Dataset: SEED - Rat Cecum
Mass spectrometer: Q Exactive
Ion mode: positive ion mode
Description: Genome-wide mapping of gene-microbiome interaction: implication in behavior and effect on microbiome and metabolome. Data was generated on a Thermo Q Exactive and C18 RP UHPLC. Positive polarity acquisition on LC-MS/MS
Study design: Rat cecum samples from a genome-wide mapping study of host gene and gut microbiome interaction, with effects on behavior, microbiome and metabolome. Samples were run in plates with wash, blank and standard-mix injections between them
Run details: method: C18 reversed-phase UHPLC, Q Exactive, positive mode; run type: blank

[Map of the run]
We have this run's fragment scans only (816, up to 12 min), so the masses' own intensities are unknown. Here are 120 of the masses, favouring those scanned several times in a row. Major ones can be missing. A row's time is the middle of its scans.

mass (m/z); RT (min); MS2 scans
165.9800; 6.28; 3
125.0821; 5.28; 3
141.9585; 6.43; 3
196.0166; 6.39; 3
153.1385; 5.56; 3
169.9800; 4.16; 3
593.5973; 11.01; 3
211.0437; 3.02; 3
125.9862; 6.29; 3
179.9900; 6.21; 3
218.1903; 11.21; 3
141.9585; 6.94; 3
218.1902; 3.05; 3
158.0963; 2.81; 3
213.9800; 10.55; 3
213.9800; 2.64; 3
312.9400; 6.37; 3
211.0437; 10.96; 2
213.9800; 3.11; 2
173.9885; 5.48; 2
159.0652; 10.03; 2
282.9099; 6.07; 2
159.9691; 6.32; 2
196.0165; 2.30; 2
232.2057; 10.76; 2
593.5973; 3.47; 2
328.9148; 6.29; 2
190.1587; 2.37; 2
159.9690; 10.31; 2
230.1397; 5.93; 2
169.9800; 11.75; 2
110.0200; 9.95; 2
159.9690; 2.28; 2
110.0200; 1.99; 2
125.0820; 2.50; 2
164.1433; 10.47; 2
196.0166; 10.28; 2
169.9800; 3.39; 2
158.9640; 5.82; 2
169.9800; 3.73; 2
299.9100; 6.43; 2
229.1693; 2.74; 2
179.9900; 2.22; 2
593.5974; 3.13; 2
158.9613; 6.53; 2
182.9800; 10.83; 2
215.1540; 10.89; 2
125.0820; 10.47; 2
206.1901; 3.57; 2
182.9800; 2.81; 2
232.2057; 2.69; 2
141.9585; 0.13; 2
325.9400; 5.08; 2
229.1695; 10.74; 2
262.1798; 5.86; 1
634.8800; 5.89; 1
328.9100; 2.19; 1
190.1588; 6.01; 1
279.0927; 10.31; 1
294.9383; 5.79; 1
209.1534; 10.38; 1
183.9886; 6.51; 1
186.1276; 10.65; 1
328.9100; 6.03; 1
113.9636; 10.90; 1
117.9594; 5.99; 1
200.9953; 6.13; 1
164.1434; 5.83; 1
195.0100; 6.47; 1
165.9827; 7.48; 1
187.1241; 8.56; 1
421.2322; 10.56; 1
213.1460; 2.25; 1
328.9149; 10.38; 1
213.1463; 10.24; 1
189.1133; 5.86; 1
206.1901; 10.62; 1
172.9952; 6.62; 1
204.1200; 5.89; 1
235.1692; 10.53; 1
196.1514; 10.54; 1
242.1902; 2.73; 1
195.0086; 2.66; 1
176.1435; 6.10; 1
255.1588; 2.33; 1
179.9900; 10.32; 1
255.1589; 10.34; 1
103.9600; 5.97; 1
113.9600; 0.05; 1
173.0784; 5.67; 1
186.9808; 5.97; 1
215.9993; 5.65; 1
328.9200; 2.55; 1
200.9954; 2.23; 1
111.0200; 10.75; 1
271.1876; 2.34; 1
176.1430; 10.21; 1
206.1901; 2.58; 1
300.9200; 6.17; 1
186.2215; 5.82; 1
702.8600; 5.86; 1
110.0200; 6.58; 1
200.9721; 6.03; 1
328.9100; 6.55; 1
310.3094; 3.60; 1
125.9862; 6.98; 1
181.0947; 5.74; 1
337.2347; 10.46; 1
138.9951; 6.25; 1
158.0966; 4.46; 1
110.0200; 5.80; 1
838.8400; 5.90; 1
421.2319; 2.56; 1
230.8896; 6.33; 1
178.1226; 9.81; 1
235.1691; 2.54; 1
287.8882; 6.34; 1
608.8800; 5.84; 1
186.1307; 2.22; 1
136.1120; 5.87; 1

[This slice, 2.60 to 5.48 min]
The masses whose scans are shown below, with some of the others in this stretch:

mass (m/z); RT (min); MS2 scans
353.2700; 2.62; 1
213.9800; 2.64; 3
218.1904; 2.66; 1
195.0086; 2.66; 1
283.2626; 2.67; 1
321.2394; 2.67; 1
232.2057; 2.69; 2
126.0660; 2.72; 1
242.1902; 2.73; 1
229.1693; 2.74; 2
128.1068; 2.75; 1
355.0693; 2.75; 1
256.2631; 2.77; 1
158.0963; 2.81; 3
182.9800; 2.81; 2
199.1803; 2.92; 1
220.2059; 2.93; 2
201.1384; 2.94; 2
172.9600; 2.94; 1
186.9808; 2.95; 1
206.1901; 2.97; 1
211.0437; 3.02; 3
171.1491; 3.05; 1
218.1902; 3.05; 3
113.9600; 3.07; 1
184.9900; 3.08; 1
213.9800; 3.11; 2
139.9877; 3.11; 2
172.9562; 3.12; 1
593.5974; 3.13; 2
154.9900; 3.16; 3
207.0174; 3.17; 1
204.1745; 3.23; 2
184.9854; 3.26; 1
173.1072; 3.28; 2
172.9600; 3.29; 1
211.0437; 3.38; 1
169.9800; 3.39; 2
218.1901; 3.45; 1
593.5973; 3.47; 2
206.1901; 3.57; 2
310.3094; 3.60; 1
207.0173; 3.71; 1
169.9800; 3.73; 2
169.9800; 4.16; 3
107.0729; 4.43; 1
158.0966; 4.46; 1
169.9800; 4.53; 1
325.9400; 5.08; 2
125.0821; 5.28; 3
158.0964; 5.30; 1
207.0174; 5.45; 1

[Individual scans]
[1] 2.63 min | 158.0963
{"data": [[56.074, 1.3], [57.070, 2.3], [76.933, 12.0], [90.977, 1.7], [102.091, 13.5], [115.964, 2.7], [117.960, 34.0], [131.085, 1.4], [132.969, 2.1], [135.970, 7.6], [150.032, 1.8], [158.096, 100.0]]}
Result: Reads as inorganic or metal-containing ion. (p = 0.80)

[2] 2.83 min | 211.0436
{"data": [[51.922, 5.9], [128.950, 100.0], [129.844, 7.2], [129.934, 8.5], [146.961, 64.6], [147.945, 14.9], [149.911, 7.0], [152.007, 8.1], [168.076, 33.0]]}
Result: Reads as inorganic or metal-containing ion. (p = 0.80)

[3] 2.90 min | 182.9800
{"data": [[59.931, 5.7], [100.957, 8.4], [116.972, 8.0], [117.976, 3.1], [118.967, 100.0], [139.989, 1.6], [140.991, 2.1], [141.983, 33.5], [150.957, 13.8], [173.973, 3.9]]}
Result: Reads as inorganic or metal-containing ion. (p = 0.80)

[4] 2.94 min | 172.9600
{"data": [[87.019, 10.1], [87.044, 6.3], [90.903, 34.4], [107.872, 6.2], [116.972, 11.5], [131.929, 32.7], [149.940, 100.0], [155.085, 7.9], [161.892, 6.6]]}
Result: Reads as inorganic or metal-containing ion. (p = 0.80)

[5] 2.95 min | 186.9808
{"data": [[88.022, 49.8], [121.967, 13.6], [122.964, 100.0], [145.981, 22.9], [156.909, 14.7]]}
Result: Reads as inorganic or metal-containing ion. (p = 0.80)

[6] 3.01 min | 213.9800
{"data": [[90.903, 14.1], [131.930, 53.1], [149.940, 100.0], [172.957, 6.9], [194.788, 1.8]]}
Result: Reads as inorganic or metal-containing ion. (p = 0.80)

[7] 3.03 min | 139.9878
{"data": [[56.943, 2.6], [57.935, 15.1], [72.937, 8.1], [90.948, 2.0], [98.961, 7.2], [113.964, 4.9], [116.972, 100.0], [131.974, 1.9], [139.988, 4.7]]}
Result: Reads as inorganic or metal-containing ion. (p = 0.80)

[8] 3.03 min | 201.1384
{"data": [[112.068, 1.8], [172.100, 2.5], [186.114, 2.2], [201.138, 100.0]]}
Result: Ion C13H17N2+, likely [M+H]+ of C13H16N2; structure open.

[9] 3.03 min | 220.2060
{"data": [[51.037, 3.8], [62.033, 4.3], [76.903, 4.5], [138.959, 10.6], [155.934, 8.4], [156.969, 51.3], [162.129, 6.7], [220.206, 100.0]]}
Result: Reads as inorganic or metal-containing ion. (p = 0.80)

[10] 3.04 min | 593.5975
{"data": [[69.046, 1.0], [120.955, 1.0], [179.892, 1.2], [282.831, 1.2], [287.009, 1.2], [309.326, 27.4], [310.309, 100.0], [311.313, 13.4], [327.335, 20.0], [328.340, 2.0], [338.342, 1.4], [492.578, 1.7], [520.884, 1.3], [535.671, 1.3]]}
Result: Tentatively CCCCCCCCCCCCCCCCCC(=O)NCCNC(=O)CCCCCCCCCCCCCCCCC or a related isomer (C38H76N2O2, [M+H]+). (p = 0.52). Class: Fatty Acyls.
Fragment ions:
- 327.335 C20H43N2O+
- 310.309 C20H40NO+
- 309.326 C20H41N2+
Chance of each structure for C38H76N2O2 [M+H]+:
- CCCCCCCCCCCCCCCCCC(=O)NCCNC(=O)CCCCCCCCCCCCCCCCC, p=0.49
- something else, p=0.51

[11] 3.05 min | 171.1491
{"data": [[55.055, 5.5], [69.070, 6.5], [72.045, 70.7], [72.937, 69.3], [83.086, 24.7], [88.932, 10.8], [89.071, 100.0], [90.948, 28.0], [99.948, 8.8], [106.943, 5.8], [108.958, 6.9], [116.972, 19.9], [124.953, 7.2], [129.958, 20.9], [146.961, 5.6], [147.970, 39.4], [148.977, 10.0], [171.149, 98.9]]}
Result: Ion C9H19N2O+, likely [M+H]+ of C9H18N2O; structure open. A better scan would help confirm this. (p = 0.85).
Fragment ions:
- 171.149 C9H19N2O+ (precursor)
- 89.071 C3H9N2O+
- 83.086 C6H11+
- 72.045 C3H6NO+
- 69.070 C5H9+
- 55.055 C4H7+
Chance of each structure for C9H18N2O [M+H]+:
- 3-Cyclohexyl-1,1-dimethylurea, CN(C)C(=O)NC1CCCCC1, p=0.26
- something else, p=0.74

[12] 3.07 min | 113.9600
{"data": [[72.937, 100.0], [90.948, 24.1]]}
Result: Reads as inorganic or metal-containing ion. A better scan would help confirm this. (p = 0.78)

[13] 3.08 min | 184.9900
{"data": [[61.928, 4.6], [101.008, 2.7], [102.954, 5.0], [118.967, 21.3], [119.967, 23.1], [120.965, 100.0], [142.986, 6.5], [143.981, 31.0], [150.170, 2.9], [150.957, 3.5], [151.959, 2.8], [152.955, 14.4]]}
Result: Reads as inorganic or metal-containing ion. (p = 0.80)

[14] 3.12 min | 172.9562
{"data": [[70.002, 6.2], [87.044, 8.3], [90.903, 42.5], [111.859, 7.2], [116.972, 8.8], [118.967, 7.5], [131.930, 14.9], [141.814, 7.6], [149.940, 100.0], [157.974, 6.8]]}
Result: Reads as inorganic or metal-containing ion. (p = 0.80)

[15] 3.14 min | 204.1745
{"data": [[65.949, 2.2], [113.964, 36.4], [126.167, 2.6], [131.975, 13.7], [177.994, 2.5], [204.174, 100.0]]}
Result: Ion formula probably C14H22N+.

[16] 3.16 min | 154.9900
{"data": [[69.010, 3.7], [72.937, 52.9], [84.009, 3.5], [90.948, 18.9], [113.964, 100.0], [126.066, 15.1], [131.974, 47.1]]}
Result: Reads as inorganic or metal-containing ion. (p = 0.80)

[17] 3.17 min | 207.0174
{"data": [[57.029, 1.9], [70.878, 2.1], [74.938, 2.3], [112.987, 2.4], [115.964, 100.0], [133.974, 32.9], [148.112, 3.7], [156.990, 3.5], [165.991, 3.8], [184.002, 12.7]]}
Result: Reads as inorganic or metal-containing ion. (p = 0.80)

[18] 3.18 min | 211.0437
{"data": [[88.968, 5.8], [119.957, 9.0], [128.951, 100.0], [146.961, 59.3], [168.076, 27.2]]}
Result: Reads as inorganic or metal-containing ion. (p = 0.80)

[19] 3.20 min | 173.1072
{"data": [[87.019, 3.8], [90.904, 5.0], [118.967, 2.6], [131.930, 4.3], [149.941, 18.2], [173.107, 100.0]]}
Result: Reads as inorganic or metal-containing ion. (p = 0.80)

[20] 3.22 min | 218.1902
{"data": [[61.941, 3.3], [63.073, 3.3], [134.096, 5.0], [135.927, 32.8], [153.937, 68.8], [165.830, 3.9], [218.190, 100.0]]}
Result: Ion formula probably C15H24N+. A better scan would help confirm this. Some main peaks are unassigned, so the spectrum may be mixed.

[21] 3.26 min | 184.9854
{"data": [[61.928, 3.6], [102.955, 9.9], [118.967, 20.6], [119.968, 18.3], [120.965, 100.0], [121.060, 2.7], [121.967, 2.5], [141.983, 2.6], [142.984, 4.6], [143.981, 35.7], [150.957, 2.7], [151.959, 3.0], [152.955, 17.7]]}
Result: Reads as inorganic or metal-containing ion. (p = 0.80)

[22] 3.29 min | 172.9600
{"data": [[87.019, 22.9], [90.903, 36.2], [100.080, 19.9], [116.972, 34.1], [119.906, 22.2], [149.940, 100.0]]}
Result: Reads as inorganic or metal-containing ion. (p = 0.80)

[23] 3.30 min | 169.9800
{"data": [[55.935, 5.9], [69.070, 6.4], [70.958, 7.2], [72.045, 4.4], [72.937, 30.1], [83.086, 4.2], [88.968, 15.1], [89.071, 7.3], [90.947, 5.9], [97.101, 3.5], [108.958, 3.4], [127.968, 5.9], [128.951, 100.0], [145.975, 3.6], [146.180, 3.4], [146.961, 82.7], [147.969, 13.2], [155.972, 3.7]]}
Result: Reads as inorganic or metal-containing ion. (p = 0.80)

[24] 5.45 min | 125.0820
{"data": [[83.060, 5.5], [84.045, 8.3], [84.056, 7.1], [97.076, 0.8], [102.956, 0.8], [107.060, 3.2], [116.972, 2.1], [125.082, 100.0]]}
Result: Ion formula probably C5H9N4+.

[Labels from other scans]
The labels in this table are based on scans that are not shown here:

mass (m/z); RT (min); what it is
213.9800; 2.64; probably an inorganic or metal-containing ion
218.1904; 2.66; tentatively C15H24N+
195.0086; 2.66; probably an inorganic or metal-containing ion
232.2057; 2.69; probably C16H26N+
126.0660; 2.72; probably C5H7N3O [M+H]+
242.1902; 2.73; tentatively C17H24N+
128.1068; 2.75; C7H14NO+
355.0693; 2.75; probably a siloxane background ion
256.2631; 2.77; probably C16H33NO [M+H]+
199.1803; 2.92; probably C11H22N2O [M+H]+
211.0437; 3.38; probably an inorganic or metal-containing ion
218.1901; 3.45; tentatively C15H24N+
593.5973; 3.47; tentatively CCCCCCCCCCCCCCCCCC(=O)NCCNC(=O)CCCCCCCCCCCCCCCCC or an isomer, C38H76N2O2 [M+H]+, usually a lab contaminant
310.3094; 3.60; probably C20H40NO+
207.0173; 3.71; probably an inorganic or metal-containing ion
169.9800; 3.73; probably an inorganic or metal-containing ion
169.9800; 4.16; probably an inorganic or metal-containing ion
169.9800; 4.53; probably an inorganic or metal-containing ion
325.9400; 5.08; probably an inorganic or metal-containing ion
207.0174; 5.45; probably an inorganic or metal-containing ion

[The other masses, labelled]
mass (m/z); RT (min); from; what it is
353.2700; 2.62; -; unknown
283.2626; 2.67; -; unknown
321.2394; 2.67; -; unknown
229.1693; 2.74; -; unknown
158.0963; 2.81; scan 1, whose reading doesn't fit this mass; unknown
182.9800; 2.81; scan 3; probably an inorganic or metal-containing ion
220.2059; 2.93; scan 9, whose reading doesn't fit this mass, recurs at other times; unknown (perhaps background, or a peak's tail)
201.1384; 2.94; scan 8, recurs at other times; probably C13H16N2 [M+H]+ (perhaps background, or a peak's tail)
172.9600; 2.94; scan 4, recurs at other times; probably an inorganic or metal-containing ion (perhaps background, or a peak's tail)
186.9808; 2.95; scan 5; probably an inorganic or metal-containing ion
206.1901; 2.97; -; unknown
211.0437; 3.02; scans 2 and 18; probably an inorganic or metal-containing ion
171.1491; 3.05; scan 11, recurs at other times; probably C9H18N2O [M+H]+ (perhaps background, or a peak's tail)
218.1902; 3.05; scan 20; tentatively C15H24N+ (the spectrum may be mixed)
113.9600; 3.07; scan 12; probably an inorganic or metal-containing ion
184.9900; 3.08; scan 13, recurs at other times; probably an inorganic or metal-containing ion (perhaps background, or a peak's tail)
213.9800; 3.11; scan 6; probably an inorganic or metal-containing ion
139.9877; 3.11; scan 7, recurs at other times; probably an inorganic or metal-containing ion (perhaps background, or a peak's tail)
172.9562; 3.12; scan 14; probably an inorganic or metal-containing ion
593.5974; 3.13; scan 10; tentatively CCCCCCCCCCCCCCCCCC(=O)NCCNC(=O)CCCCCCCCCCCCCCCCC or an isomer, C38H76N2O2 [M+H]+, usually a lab contaminant
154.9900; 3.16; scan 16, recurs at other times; probably an inorganic or metal-containing ion (perhaps background, or a peak's tail)
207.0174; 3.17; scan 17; probably an inorganic or metal-containing ion
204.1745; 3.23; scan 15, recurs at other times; tentatively C14H22N+ (perhaps background, or a peak's tail)
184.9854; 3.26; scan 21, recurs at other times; probably an inorganic or metal-containing ion (perhaps background, or a peak's tail)
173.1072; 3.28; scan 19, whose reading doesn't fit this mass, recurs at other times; unknown (perhaps background, or a peak's tail)
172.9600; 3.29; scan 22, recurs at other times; probably an inorganic or metal-containing ion (perhaps background, or a peak's tail)
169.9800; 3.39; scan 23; probably an inorganic or metal-containing ion
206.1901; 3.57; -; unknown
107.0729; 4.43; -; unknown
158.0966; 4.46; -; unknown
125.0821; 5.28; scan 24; tentatively C5H9N4+
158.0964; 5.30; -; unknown